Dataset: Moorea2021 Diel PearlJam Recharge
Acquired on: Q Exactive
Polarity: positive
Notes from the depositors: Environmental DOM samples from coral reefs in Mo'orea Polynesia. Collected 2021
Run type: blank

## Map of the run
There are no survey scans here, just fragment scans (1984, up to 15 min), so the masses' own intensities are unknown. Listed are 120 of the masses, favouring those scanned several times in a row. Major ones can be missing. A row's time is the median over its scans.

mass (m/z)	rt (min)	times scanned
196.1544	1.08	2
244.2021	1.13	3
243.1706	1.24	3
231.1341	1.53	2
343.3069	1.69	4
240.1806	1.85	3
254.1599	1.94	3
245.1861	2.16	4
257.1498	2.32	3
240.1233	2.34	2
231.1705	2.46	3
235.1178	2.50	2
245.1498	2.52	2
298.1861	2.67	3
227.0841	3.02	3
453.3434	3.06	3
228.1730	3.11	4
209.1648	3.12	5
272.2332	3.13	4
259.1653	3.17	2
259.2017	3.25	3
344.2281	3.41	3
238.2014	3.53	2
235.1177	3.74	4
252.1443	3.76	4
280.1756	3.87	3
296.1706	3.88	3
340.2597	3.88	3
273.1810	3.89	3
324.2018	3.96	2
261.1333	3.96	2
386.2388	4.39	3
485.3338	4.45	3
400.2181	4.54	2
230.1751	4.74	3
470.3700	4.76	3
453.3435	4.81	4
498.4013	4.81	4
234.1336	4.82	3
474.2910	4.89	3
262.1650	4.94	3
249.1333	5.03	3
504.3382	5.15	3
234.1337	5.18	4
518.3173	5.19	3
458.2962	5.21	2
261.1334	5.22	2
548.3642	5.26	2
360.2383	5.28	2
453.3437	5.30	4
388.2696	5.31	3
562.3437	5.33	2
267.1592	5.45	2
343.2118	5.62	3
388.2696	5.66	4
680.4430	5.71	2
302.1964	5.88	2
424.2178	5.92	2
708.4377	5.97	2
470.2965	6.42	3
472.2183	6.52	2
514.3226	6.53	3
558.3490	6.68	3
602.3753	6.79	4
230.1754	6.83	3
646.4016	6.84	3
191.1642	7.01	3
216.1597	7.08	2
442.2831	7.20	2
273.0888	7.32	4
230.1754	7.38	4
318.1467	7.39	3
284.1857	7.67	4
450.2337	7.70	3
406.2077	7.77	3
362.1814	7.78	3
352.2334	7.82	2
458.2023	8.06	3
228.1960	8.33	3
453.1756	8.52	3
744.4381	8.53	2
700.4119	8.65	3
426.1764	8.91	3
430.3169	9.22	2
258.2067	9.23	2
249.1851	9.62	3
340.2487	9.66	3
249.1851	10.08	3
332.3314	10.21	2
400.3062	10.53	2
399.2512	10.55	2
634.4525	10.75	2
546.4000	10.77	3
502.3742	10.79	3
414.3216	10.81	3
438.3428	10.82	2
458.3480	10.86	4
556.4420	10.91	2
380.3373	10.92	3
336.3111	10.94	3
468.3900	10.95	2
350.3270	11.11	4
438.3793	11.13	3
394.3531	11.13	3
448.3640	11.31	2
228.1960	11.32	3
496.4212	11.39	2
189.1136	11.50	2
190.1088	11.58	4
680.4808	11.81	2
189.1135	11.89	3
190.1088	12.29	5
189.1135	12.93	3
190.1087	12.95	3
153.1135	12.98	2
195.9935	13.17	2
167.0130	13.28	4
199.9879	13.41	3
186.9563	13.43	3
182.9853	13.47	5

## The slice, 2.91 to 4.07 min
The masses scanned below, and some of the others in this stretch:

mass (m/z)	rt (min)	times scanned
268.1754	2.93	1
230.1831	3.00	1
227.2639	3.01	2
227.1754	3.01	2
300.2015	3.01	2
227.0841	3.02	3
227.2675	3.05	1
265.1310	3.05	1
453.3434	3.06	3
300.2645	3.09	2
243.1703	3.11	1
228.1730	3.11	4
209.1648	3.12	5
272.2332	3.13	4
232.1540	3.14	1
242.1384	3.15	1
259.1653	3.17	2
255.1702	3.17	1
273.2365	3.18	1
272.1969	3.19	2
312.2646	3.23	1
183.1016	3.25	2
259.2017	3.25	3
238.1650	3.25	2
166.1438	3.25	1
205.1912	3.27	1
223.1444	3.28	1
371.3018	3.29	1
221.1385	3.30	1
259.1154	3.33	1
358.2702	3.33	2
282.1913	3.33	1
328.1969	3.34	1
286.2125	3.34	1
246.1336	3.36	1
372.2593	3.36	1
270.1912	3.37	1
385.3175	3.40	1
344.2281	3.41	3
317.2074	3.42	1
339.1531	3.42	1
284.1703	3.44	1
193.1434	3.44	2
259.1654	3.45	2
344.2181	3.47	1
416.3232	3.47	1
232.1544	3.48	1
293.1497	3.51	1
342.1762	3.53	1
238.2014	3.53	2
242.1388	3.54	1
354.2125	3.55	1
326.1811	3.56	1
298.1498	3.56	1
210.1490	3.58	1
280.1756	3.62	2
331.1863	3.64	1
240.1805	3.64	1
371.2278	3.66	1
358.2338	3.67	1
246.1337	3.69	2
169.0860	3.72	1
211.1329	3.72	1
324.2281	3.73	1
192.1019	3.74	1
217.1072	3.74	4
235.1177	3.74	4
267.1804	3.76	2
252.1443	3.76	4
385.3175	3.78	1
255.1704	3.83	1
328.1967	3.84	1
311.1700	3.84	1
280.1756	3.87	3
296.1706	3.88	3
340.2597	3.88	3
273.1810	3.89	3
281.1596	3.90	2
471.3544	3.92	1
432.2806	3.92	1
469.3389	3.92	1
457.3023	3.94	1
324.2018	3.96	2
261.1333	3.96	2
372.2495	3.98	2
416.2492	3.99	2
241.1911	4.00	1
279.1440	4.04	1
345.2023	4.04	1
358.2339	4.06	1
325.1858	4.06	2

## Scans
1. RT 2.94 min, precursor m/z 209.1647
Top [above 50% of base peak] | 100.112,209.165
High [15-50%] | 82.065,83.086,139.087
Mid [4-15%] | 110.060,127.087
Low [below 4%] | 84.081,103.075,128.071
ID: The ion is C12H21N2O+.
Peaks: m/z 209.165 precursor; m/z 139.087 C7H11N2O+ loss of C5H10; m/z 127.087 C6H11N2O+ loss of C6H10; m/z 110.060 C6H8NO+ loss of C6H13N; m/z 100.112 C6H14N+; m/z 83.086 C6H11+; m/z 82.065 C5H8N+

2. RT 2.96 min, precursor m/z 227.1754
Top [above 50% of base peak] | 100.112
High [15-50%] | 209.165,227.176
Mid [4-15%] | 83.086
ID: The ion is C12H23N2O2+.
Peaks: m/z 227.176 precursor; m/z 209.165 C12H21N2O+ loss of H2O; m/z 100.112 C6H14N+; m/z 83.086 C6H11+

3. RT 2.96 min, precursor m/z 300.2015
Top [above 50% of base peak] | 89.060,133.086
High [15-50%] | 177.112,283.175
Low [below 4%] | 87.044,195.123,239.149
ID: C12H26O7, seen as [M+NH4]+; assigned to Hexaethylene glycol, OCCOCCOCCOCCOCCOCCO. Likely class: Organooxygen compounds.
Possible structures for C12H26O7 [M+NH4]+ (probability): Hexaethylene glycol, OCCOCCOCCOCCOCCOCCO 0.95; something else 0.05
Peaks: m/z 283.175 C12H27O7+ loss of NH3; m/z 133.086 C6H13O3+ (*CCOCCOCCO); m/z 89.060 C4H9O2+ (*CCOCCO)

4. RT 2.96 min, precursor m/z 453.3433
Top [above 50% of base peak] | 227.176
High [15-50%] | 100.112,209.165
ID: The ion is C24H45N4O4+.
Peaks: m/z 227.176 C12H23N2O2+; m/z 209.165 C12H21N2O+; m/z 100.112 C6H14N+

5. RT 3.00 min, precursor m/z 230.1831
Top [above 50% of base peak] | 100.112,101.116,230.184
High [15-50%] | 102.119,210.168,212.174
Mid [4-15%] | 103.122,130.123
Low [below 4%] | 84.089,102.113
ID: No confident match or formula.

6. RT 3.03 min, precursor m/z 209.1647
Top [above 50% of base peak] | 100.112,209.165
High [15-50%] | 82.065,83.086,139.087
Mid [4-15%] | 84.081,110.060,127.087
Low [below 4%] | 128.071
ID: The ion is C12H21N2O+.
Peaks: m/z 209.165 precursor; m/z 139.087 C7H11N2O+ loss of C5H10; m/z 127.087 C6H11N2O+ loss of C6H10; m/z 110.060 C6H8NO+ loss of C6H13N; m/z 100.112 C6H14N+; m/z 84.081 C5H10N+; m/z 83.086 C6H11+; m/z 82.065 C5H8N+

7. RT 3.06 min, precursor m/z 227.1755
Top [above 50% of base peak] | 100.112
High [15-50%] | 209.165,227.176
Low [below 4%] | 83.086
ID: The ion is C12H23N2O2+.
Peaks: m/z 227.176 precursor; m/z 209.165 C12H21N2O+ loss of H2O; m/z 100.112 C6H14N+

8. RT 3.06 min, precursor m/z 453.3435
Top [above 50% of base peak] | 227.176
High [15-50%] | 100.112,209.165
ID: The ion is C24H45N4O4+.
Peaks: m/z 227.176 C12H23N2O2+; m/z 209.165 C12H21N2O+; m/z 100.112 C6H14N+

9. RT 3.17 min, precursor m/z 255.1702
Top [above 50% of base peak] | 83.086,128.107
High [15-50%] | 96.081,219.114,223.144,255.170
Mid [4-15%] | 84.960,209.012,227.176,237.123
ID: The ion is C13H23N2O3+. This scan alone may not settle the call.
Peaks: m/z 255.170 precursor; m/z 227.176 C12H23N2O2+ loss of CO; m/z 223.144 C12H19N2O2+ loss of CH4O; m/z 128.107 C7H14NO+; m/z 96.081 C6H10N+; m/z 83.086 C6H11+

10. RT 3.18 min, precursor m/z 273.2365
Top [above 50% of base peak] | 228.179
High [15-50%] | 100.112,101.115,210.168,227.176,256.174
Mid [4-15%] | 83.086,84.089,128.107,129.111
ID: Neutral losses: C2H7N to 228.179. Small ions: 100.112 C6H14N+, 83.086 C6H11+.

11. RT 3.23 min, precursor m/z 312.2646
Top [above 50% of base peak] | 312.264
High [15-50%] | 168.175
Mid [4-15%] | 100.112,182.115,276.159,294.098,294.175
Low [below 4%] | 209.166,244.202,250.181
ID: Neutral losses: C5H8 to 244.202. Small ions: 168.175 C11H22N+, 100.112 C6H14N+.

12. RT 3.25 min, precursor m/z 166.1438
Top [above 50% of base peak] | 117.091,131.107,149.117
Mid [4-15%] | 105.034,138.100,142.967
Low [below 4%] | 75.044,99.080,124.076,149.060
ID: Likely formula C7H16O3 ([M+NH4]+, ion C7H20NO3+).
Peaks: m/z 149.117 C7H17O3+ loss of NH3; m/z 131.107 C7H15O2+ loss of H2O + NH3; m/z 117.091 C6H13O2+

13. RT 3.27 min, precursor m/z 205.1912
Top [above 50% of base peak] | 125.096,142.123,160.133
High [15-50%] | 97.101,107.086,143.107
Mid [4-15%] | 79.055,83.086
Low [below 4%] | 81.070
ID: The ion is C10H25N2O2+.
Peaks: m/z 160.133 C8H18NO2+ loss of C2H7N; m/z 142.123 C8H16NO+; m/z 107.086 C8H11+; m/z 97.101 C7H13+; m/z 83.086 C6H11+; m/z 79.055 C6H7+

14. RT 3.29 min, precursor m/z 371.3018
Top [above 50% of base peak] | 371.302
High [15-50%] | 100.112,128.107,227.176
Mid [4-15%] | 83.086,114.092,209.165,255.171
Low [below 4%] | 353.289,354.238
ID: Likely formula C19H38N4O3 ([M+H]+, ion C19H39N4O3+).
Peaks: m/z 371.302 precursor; m/z 255.171 C13H23N2O3+; m/z 227.176 C12H23N2O2+; m/z 209.165 C12H21N2O+; m/z 128.107 C7H14NO+; m/z 114.092 C6H12NO+; m/z 100.112 C6H14N+; m/z 83.086 C6H11+

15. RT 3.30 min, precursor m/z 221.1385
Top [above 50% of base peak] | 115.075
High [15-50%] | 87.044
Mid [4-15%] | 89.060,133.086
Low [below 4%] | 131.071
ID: Likely formula C10H20O5 ([M+H]+, ion C10H21O5+). Likely class: Organooxygen compounds.
Possible structures for C10H20O5 [M+H]+ (probability): 4-[2-[2-(2-hydroxyethoxy)ethoxy]ethoxy]butan-2-one, CC(=O)CCOCCOCCOCCO 0.46; 2-[2-[2-(2-ethenoxyethoxy)ethoxy]ethoxy]ethanol, C=COCCOCCOCCOCCO 0.09; something else 0.45
Peaks: m/z 133.086 C6H13O3+ loss of C4H8O2; m/z 115.075 C6H11O2+; m/z 89.060 C4H9O2+; m/z 87.044 C4H7O2+

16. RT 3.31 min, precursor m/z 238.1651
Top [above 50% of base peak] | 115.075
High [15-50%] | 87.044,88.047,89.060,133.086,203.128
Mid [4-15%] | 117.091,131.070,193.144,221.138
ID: Comes out with scan 15, and the two masses fit one molecule, C10H20O5, as [M+H]+ there and [M+NH4]+ here. The ion is then C10H24NO5+.
Possible structures for C10H20O5 [M+NH4]+ (probability): 4-[2-[2-(2-hydroxyethoxy)ethoxy]ethoxy]butan-2-one, CC(=O)CCOCCOCCOCCO 0.41; 2-[2-[2-(2-ethenoxyethoxy)ethoxy]ethoxy]ethanol, C=COCCOCCOCCOCCO 0.13; something else 0.46
Peaks: m/z 221.138 C10H21O5+ loss of NH3; m/z 203.128 C10H19O4+ loss of H2O + NH3; m/z 193.144 C9H21O4+ loss of CH3NO; m/z 133.086 C6H13O3+; m/z 117.091 C6H13O2+; m/z 115.075 C6H11O2+; m/z 89.060 C4H9O2+; m/z 87.044 C4H7O2+

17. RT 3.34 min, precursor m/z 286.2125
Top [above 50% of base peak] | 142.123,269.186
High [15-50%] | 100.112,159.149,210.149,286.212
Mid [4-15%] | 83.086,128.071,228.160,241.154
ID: Likely formula C14H27N3O3 ([M+H]+, ion C14H28N3O3+).
Possible structures for C14H27N3O3 [M+H]+ (probability): CC(=O)NCCCCCCNC(=O)CCCCC(N)=O (in silico) 0.19; something else 0.81
Peaks: m/z 286.212 precursor; m/z 269.186 C14H25N2O3+ loss of NH3; m/z 241.154 C12H21N2O3+ loss of C2H7N; m/z 228.160 C12H22NO3+ loss of C2H6N2; m/z 210.149 C12H20NO2+ loss of C2H8N2O; m/z 159.149 C8H19N2O+; m/z 142.123 C8H16NO+; m/z 128.071 C6H10NO2+; m/z 100.112 C6H14N+; m/z 83.086 C6H11+

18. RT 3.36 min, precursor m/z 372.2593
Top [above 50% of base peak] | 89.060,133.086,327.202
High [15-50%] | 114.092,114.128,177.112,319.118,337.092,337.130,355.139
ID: The ion is C16H38NO8+. Likely class: Organooxygen compounds.
Peaks: m/z 327.202 C14H31O8+ loss of C2H7N; m/z 177.112 C8H17O4+; m/z 133.086 C6H13O3+; m/z 89.060 C4H9O2+

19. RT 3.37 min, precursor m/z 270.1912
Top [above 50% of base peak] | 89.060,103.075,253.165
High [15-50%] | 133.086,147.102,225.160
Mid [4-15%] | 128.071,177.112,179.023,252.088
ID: C11H24O6, seen as [M+NH4]+; assigned to 2,5,8,11,14-Pentaoxahexadecan-16-ol, COCCOCCOCCOCCOCCO. Likely class: Organooxygen compounds.
Possible structures for C11H24O6 [M+NH4]+ (probability): 2,5,8,11,14-Pentaoxahexadecan-16-ol, COCCOCCOCCOCCOCCO 0.93; something else 0.07
Peaks: m/z 253.165 C11H25O6+ loss of NH3; m/z 177.112 C8H17O4+; m/z 147.102 C7H15O3+ (*CCOCCOCCOC); m/z 133.086 C6H13O3+; m/z 103.075 C5H11O2+ (*CCOCCOC); m/z 89.060 C4H9O2+

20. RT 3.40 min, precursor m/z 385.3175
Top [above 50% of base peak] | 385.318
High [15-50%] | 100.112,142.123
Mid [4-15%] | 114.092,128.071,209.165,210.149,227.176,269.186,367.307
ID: Likely formula C20H40N4O3 ([M+H]+, ion C20H41N4O3+). Likely class: Carboxylic acids and derivatives.
Possible structures for C20H40N4O3 [M+H]+ (probability): CC(=O)NCCCCCCNC(=O)CCCCC(=O)NCCCCCCN (in silico) 0.19; something else 0.81
Peaks: m/z 385.318 precursor; m/z 367.307 C20H39N4O2+ loss of H2O; m/z 269.186 C14H25N2O3+; m/z 227.176 C12H23N2O2+; m/z 210.149 C12H20NO2+; m/z 209.165 C12H21N2O+; m/z 142.123 C8H16NO+; m/z 128.071 C6H10NO2+; m/z 114.092 C6H12NO+; m/z 100.112 C6H14N+

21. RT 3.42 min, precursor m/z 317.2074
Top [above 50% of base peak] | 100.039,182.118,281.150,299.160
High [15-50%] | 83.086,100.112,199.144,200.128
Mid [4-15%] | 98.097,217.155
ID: Likely formula C15H28N2O5 ([M+H]+, ion C15H29N2O5+).
Peaks: m/z 217.155 C10H21N2O3+; m/z 200.128 C10H18NO3+; m/z 199.144 C10H19N2O2+; m/z 182.118 C10H16NO2+; m/z 100.112 C6H14N+; m/z 100.039 C4H6NO2+; m/z 98.097 C6H12N+; m/z 83.086 C6H11+

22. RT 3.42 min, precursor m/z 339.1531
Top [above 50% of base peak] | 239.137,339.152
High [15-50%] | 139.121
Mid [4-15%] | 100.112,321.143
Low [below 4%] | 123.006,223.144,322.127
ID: [M+Na]+ of C14H24N2O6, probably O=C(O)CCC(=O)NCCCCCCNC(=O)CCC(=O)O.
Possible structures for C14H24N2O6 [M+Na]+ (probability): O=C(O)CCC(=O)NCCCCCCNC(=O)CCC(=O)O 0.71; something else 0.29
Peaks: m/z 339.152 precursor; m/z 321.143 C14H22N2NaO5+ loss of H2O; m/z 239.137 C10H20N2NaO3+; m/z 139.121 C6H16N2Na+; m/z 100.112 C6H14N+

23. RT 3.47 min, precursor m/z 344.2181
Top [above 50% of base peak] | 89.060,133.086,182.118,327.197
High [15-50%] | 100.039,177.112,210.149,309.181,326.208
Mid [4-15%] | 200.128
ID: The ion is C16H30N3O5+.
Peaks: m/z 326.208 C16H28N3O4+ loss of H2O; m/z 309.181 C16H25N2O4+ loss of H2O + NH3; m/z 210.149 C12H20NO2+; m/z 200.128 C10H18NO3+; m/z 182.118 C10H16NO2+; m/z 177.112 C8H17O4+; m/z 133.086 C6H13O3+; m/z 100.039 C4H6NO2+; m/z 89.060 C4H9O2+

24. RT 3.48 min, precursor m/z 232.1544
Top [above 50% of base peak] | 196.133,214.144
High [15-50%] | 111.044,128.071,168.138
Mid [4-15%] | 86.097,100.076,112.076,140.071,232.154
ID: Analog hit: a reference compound | CC(O)CNCCCCCC(=O)O | [M+H]+ | delta +42.0106 | +C2H2O. Ion C11H22NO4+, neutral C11H21NO4. The scaffold is a hypothesis.
Peaks: m/z 232.154 precursor; m/z 214.144 C11H20NO3+ loss of H2O; m/z 196.133 C11H18NO2+ loss of 2 H2O; m/z 168.138 C10H18NO+ loss of CH2O2 + H2O; m/z 100.076 C5H10NO+

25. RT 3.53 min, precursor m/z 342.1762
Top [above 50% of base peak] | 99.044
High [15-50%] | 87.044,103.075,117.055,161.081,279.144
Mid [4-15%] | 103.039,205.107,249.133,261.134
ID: Likely formula C13H24O9 ([M+NH4]+, ion C13H28NO9+).
Peaks: m/z 279.144 C12H23O7+ loss of CH5NO2; m/z 261.134 C12H21O6+; m/z 249.133 C11H21O6+ loss of C2H7NO3; m/z 205.107 C9H17O5+; m/z 161.081 C7H13O4+; m/z 117.055 C5H9O3+; m/z 103.075 C5H11O2+; m/z 103.039 C4H7O3+; m/z 99.044 C5H7O2+; m/z 87.044 C4H7O2+

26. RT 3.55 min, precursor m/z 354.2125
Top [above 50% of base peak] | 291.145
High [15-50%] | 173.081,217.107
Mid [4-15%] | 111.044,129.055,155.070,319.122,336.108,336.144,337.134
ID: Likely formula C15H28O8 ([M+NH4]+, ion C15H32NO8+).
Peaks: m/z 291.145 C13H23O7+; m/z 173.081 C8H13O4+; m/z 155.070 C8H11O3+; m/z 129.055 C6H9O3+; m/z 111.044 C6H7O2+

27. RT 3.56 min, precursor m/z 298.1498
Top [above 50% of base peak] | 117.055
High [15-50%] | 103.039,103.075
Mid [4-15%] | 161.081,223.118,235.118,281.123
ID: The ion is C11H24NO8+. Likely class: Carboxylic acids and derivatives.
Peaks: m/z 281.123 C11H21O8+ loss of NH3; m/z 235.118 C10H19O6+ loss of CH5NO2; m/z 223.118 C9H19O6+ loss of C2H5NO2; m/z 161.081 C7H13O4+; m/z 117.055 C5H9O3+; m/z 103.075 C5H11O2+; m/z 103.039 C4H7O3+

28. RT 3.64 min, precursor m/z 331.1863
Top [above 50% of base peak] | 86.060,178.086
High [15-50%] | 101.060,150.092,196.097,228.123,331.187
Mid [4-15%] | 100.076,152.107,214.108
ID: Likely formula C15H26N2O6 ([M+H]+, ion C15H27N2O6+). Likely class: Carboxylic acids and derivatives.
Possible structures for C15H26N2O6 [M+H]+ (probability): O=C(O)CCCNC(=O)CCCCCC(=O)NCCCC(=O)O 0.10; something else 0.90
Peaks: m/z 331.187 precursor; m/z 228.123 C11H18NO4+; m/z 214.108 C10H16NO4+; m/z 196.097 C10H14NO3+; m/z 178.086 C10H12NO2+; m/z 152.107 C9H14NO+; m/z 150.092 C9H12NO+; m/z 101.060 C5H9O2+; m/z 100.076 C5H10NO+; m/z 86.060 C4H8NO+

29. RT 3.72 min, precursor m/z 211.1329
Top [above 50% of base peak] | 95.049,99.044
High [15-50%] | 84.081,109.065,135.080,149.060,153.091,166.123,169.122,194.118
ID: Neutral losses: C2H2O to 169.122. Small ions: 169.122 C10H17O2+, 166.123 C10H16NO+, 135.080 C9H11O+, 109.065 C7H9O+, 99.044 C5H7O2+, 95.049 C6H7O+.

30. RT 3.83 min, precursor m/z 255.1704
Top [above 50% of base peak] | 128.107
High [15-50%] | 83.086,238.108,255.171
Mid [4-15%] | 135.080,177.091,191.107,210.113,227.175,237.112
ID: Tentative composition C13H23N2O3+.
Peaks: m/z 255.171 precursor; m/z 227.175 C12H23N2O2+ loss of CO; m/z 210.113 C11H16NO3+ loss of C2H7N; m/z 191.107 C12H15O2+; m/z 177.091 C11H13O2+; m/z 135.080 C9H11O+; m/z 128.107 C7H14NO+; m/z 83.086 C6H11+

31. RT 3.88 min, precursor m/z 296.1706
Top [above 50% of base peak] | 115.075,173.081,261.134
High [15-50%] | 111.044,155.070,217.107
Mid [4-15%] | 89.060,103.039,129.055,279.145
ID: [M+NH4]+ of C12H22O7; a weak lead is O=C(CCCCC(=O)OCCOCCO)OCCO or something close to it.
Possible structures for C12H22O7 [M+NH4]+ (probability): O=C(CCCCC(=O)OCCOCCO)OCCO 0.18; 6-[2-[2-(2-hydroxyethoxy)ethoxy]ethoxy]-6-oxohexanoic acid, O=C(O)CCCCC(=O)OCCOCCOCCO 0.07; something else 0.75
Peaks: m/z 279.145 C12H23O7+ loss of NH3; m/z 261.134 C12H21O6+ loss of H2O + NH3; m/z 217.107 C10H17O5+; m/z 155.070 C8H11O3+; m/z 129.055 C6H9O3+; m/z 115.075 C6H11O2+; m/z 111.044 C6H7O2+; m/z 103.039 C4H7O3+; m/z 89.060 C4H9O2+

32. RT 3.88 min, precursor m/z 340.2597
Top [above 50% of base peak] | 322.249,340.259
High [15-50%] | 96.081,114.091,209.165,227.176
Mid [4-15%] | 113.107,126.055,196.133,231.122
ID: [M+H]+ of C18H33N3O3, probably O=C1CCCCCNC(=O)CCCCCNC(=O)CCCCCN1. Likely class: Lactams.
Possible structures for C18H33N3O3 [M+H]+ (probability): O=C1CCCCCNC(=O)CCCCCNC(=O)CCCCCN1 0.72; something else 0.28
Peaks: m/z 340.259 precursor; m/z 322.249 C18H32N3O2+ loss of H2O; m/z 227.176 C12H23N2O2+; m/z 209.165 C12H21N2O+; m/z 196.133 C11H18NO2+; m/z 126.055 C6H8NO2+; m/z 114.091 C6H12NO+; m/z 113.107 C6H13N2+; m/z 96.081 C6H10N+

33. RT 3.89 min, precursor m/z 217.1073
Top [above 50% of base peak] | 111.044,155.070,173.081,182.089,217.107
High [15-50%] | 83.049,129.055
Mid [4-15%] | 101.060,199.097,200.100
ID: [M+H]+ of C10H16O5; a weak lead is Lactone G (AA-DEG), O=C1CCCCC(=O)OCCOCCO1 or something close to it.
Possible structures for C10H16O5 [M+H]+ (probability): Lactone G (AA-DEG), O=C1CCCCC(=O)OCCOCCO1 0.42; something else 0.58
Peaks: m/z 217.107 precursor; m/z 199.097 C10H15O4+ loss of H2O; m/z 173.081 C8H13O4+ loss of C2H4O; m/z 155.070 C8H11O3+ loss of C2H6O2; m/z 129.055 C6H9O3+ loss of C4H8O2; m/z 111.044 C6H7O2+; m/z 101.060 C5H9O2+; m/z 83.049 C5H7O+

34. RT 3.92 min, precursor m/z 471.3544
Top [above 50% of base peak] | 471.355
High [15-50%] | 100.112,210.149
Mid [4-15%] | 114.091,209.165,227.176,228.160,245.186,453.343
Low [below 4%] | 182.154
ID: [M+H]+ of C24H46N4O5; a weak lead is NCCCCCCNC(=O)CCCCC(=O)NCCCCCCNC(=O)CCCCC(=O)O or something close to it.
Possible structures for C24H46N4O5 [M+H]+ (probability): NCCCCCCNC(=O)CCCCC(=O)NCCCCCCNC(=O)CCCCC(=O)O 0.40; something else 0.60
Peaks: m/z 471.355 precursor; m/z 453.343 C24H45N4O4+ loss of H2O; m/z 245.186 C12H25N2O3+; m/z 228.160 C12H22NO3+; m/z 227.176 C12H23N2O2+; m/z 210.149 C12H20NO2+; m/z 209.165 C12H21N2O+; m/z 182.154 C11H20NO+; m/z 114.091 C6H12NO+; m/z 100.112 C6H14N+

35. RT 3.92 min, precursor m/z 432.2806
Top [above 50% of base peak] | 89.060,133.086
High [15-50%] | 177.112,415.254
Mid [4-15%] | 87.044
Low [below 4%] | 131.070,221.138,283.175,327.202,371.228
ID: [M+NH4]+ of C18H38O10, probably Nonaethylene glycol, OCCOCCOCCOCCOCCOCCOCCOCCOCCO. Likely class: Organooxygen compounds.
Possible structures for C18H38O10 [M+NH4]+ (probability): Nonaethylene glycol, OCCOCCOCCOCCOCCOCCOCCOCCOCCO 0.88; something else 0.12
Peaks: m/z 415.254 C18H39O10+ loss of NH3; m/z 177.112 C8H17O4+ (*CCOCCOCCOCCO); m/z 133.086 C6H13O3+ (*CCOCCOCCO); m/z 89.060 C4H9O2+ (*CCOCCO); m/z 87.044 C4H7O2+

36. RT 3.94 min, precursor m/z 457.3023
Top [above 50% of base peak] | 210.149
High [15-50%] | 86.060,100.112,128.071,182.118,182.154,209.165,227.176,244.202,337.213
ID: Likely formula C22H40N4O6 ([M+H]+, ion C22H41N4O6+). Likely class: Carboxylic acids and derivatives.
Possible structures for C22H40N4O6 [M+H]+ (probability): NC(=O)CCCCC(=O)NCCCCCCNC(=O)CCCCC(=O)NCCCC(=O)O (in silico) 0.16; something else 0.84
Peaks: m/z 337.213 C18H29N2O4+; m/z 244.202 C12H26N3O2+; m/z 227.176 C12H23N2O2+; m/z 210.149 C12H20NO2+; m/z 209.165 C12H21N2O+; m/z 182.154 C11H20NO+; m/z 182.118 C10H16NO2+; m/z 128.071 C6H10NO2+; m/z 100.112 C6H14N+; m/z 86.060 C4H8NO+

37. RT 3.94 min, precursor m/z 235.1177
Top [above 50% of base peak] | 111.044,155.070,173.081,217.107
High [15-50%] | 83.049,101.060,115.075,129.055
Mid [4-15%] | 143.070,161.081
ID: Tentatively 6-[2-(2-hydroxyethoxy)ethoxy]-6-oxohexanoic acid, O=C(O)CCCCC(=O)OCCOCCO (C10H18O6, [M+H]+). Likely class: Hydroxy acids and derivatives.
Possible structures for C10H18O6 [M+H]+ (probability): 6-[2-(2-hydroxyethoxy)ethoxy]-6-oxohexanoic acid, O=C(O)CCCCC(=O)OCCOCCO 0.53; bis(2-hydroxyethyl) hexanedioate, O=C(CCCCC(=O)OCCO)OCCO 0.18; something else 0.29
Peaks: m/z 217.107 C10H17O5+ loss of H2O; m/z 173.081 C8H13O4+ loss of C2H6O2; m/z 161.081 C7H13O4+ loss of C3H6O2; m/z 155.070 C8H11O3+; m/z 143.070 C7H11O3+ loss of C3H8O3; m/z 129.055 C6H9O3+; m/z 115.075 C6H11O2+; m/z 111.044 C6H7O2+; m/z 101.060 C5H9O2+; m/z 83.049 C5H7O+

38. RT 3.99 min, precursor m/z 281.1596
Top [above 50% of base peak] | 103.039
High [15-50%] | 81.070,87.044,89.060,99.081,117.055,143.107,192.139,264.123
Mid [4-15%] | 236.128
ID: Tentative composition C12H25O7+.
Peaks: m/z 143.107 C8H15O2+; m/z 117.055 C5H9O3+; m/z 103.039 C4H7O3+; m/z 99.081 C6H11O+; m/z 89.060 C4H9O2+; m/z 87.044 C4H7O2+; m/z 81.070 C6H9+

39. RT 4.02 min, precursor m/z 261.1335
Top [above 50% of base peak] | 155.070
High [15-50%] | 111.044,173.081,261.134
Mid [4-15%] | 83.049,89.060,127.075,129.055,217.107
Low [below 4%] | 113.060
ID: Likely magnesium adduct ion: MgC12H19N3O2+.

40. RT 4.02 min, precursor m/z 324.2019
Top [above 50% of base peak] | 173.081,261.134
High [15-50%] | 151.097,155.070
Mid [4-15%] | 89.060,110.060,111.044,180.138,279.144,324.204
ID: Likely formula C14H26O7 ([M+NH4]+, ion C14H30NO7+).
Possible structures for C14H26O7 [M+NH4]+ (probability): 6-[2-[2-(2-ethoxyethoxy)ethoxy]ethoxy]-6-oxohexanoic acid, CCOCCOCCOCCOC(=O)CCCCC(=O)O 0.14; CCOC(=O)CCCCC(=O)OCCOCCOCCO (in silico) 0.05; something else 0.81
Peaks: m/z 324.204 precursor; m/z 279.144 C12H23O7+ loss of C2H7N; m/z 261.134 C12H21O6+; m/z 180.138 C11H18NO+; m/z 173.081 C8H13O4+; m/z 155.070 C8H11O3+; m/z 151.097 C6H15O4+; m/z 111.044 C6H7O2+; m/z 89.060 C4H9O2+

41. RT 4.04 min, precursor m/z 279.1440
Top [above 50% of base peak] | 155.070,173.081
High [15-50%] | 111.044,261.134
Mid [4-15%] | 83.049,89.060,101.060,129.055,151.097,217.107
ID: [M+H]+ of C12H22O7; a weak lead is O=C(CCCCC(=O)OCCOCCO)OCCO or something close to it. Likely class: Fatty Acyls.
Possible structures for C12H22O7 [M+H]+ (probability): O=C(CCCCC(=O)OCCOCCO)OCCO 0.27; 6-[2-[2-(2-hydroxyethoxy)ethoxy]ethoxy]-6-oxohexanoic acid, O=C(O)CCCCC(=O)OCCOCCOCCO 0.03; something else 0.70
Peaks: m/z 261.134 C12H21O6+ loss of H2O; m/z 217.107 C10H17O5+ loss of C2H6O2; m/z 173.081 C8H13O4+; m/z 151.097 C6H15O4+; m/z 129.055 C6H9O3+; m/z 111.044 C6H7O2+; m/z 101.060 C5H9O2+; m/z 89.060 C4H9O2+; m/z 83.049 C5H7O+

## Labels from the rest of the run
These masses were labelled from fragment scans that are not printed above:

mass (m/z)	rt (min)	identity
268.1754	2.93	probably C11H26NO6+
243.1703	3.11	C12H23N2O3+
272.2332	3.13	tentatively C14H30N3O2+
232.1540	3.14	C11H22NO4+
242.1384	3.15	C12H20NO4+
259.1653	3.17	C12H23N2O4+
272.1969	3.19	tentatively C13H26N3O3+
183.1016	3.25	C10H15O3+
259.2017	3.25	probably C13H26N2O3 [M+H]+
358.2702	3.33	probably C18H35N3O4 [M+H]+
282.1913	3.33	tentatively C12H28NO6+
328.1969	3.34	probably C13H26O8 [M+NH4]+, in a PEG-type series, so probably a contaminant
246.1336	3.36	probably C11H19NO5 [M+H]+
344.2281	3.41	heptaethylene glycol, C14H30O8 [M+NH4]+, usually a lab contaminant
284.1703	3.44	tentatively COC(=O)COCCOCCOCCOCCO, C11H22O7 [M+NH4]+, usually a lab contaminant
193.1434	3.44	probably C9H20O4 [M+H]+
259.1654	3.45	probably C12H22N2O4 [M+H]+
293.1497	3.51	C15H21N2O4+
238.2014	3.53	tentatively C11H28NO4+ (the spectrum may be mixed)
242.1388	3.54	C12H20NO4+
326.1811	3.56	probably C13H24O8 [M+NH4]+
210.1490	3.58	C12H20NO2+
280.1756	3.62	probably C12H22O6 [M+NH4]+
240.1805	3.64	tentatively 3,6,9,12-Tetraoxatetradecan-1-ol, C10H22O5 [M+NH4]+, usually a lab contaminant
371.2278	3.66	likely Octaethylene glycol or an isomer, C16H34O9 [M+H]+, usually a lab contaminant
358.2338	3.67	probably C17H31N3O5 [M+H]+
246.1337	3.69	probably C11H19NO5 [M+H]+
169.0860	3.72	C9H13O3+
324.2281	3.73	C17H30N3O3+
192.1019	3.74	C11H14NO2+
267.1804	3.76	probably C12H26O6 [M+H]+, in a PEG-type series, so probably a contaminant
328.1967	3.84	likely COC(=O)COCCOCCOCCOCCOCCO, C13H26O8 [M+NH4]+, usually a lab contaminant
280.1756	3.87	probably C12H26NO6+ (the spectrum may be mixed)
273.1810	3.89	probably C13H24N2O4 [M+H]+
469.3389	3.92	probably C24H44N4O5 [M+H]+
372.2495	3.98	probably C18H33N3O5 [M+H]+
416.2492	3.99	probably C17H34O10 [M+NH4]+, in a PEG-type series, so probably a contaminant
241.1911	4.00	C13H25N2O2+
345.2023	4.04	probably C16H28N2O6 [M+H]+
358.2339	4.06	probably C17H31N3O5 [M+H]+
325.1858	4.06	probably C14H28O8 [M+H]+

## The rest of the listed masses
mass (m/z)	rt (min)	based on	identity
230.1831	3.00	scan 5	not assigned
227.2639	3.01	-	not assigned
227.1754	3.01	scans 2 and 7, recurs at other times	C12H23N2O2+ (perhaps background, or a peak's tail)
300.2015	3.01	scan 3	Hexaethylene glycol, C12H26O7 [M+NH4]+, usually a lab contaminant
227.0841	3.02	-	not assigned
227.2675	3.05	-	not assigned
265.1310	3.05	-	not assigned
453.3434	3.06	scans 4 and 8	C24H45N4O4+
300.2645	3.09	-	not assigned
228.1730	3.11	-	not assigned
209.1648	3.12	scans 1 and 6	C12H21N2O+
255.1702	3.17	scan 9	probably C13H23N2O3+
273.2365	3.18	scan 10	not assigned
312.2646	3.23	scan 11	not assigned
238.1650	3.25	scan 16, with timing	probably [M+NH4]+ of the molecule that gives 221.1385 (C10H20O5)
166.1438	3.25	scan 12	probably C7H16O3 [M+NH4]+
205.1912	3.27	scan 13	C10H25N2O2+
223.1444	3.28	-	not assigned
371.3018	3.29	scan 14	probably C19H38N4O3 [M+H]+
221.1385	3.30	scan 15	probably C10H20O5 [M+H]+
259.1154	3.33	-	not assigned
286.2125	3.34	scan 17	probably C14H27N3O3 [M+H]+
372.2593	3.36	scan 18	C16H38NO8+
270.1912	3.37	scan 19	2,5,8,11,14-Pentaoxahexadecan-16-ol, C11H24O6 [M+NH4]+, usually a lab contaminant
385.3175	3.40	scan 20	probably C20H40N4O3 [M+H]+
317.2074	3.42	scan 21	probably C15H28N2O5 [M+H]+
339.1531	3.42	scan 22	likely O=C(O)CCC(=O)NCCCCCCNC(=O)CCC(=O)O, C14H24N2O6 [M+Na]+, usually a lab contaminant
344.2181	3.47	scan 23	C16H30N3O5+
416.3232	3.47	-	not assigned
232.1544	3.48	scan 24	probably C11H21NO4 [M+H]+
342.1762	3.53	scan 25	probably C13H24O9 [M+NH4]+
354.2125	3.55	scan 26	probably C15H28O8 [M+NH4]+
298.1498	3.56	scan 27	C11H24NO8+
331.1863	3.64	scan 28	probably C15H26N2O6 [M+H]+
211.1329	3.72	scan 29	not assigned
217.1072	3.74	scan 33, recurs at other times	tentatively Lactone G (AA-DEG) or an isomer, C10H16O5 [M+H]+, usually a lab contaminant (perhaps background, or a peak's tail)
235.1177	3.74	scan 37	tentatively 6-[2-(2-hydroxyethoxy)ethoxy]-6-oxohexanoic acid, C10H18O6 [M+H]+, usually a lab contaminant
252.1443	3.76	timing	probably [M+NH4]+ of the molecule that gives 235.1177 (C10H18O6), usually a lab contaminant
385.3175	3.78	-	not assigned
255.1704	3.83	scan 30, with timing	probably [M+H-H2O]+ of the molecule that gives 273.1810 (C13H24N2O4)
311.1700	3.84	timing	probably [M+H]+ of the molecule that gives 328.1967 (likely COC(=O)COCCOCCOCCOCCOCCO), usually a lab contaminant
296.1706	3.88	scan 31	tentatively O=C(CCCCC(=O)OCCOCCO)OCCO or an isomer, C12H22O7 [M+NH4]+, usually a lab contaminant
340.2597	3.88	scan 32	likely O=C1CCCCCNC(=O)CCCCCNC(=O)CCCCCN1, C18H33N3O3 [M+H]+, usually a lab contaminant
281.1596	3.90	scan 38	tentatively C12H25O7+
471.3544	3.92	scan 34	tentatively NCCCCCCNC(=O)CCCCC(=O)NCCCCCCNC(=O)CCCCC(=O)O or an isomer, C24H46N4O5 [M+H]+, usually a lab contaminant
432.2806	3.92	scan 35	likely Nonaethylene glycol, C18H38O10 [M+NH4]+, usually a lab contaminant
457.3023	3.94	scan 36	probably C22H40N4O6 [M+H]+
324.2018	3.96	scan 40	probably C14H26O7 [M+NH4]+
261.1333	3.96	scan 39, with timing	probably [M+H-H2O]+ of the molecule that gives 279.1440 (tentatively O=C(CCCCC(=O)OCCOCCO)OCCO or an isomer), usually a lab contaminant
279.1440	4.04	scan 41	tentatively O=C(CCCCC(=O)OCCOCCO)OCCO or an isomer, C12H22O7 [M+H]+, usually a lab contaminant

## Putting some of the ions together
- At 3.30 min, 2 masses probably come from one molecule, C10H20O5: 221.1385 [M+H]+ and 238.1650 [M+NH4]+.
- At 3.74 min, 2 masses probably come from one molecule, tentatively 6-[2-(2-hydroxyethoxy)ethoxy]-6-oxohexanoic acid (C10H18O6), usually a lab contaminant: 235.1177 [M+H]+ and 252.1443 [M+NH4]+.
- At 3.84 min, 2 masses probably come from one molecule, likely COC(=O)COCCOCCOCCOCCOCCO (C13H26O8), usually a lab contaminant: 328.1967 [M+NH4]+ and 311.1700 [M+H]+.
- At 3.89 min, 2 masses probably come from one molecule, C13H24N2O4: 273.1810 [M+H]+ and 255.1704 [M+H-H2O]+.
- At 4.04 min, 2 masses probably come from one molecule, tentatively O=C(CCCCC(=O)OCCOCCO)OCCO or an isomer (C12H22O7), usually a lab contaminant: 279.1440 [M+H]+ and 261.1333 [M+H-H2O]+.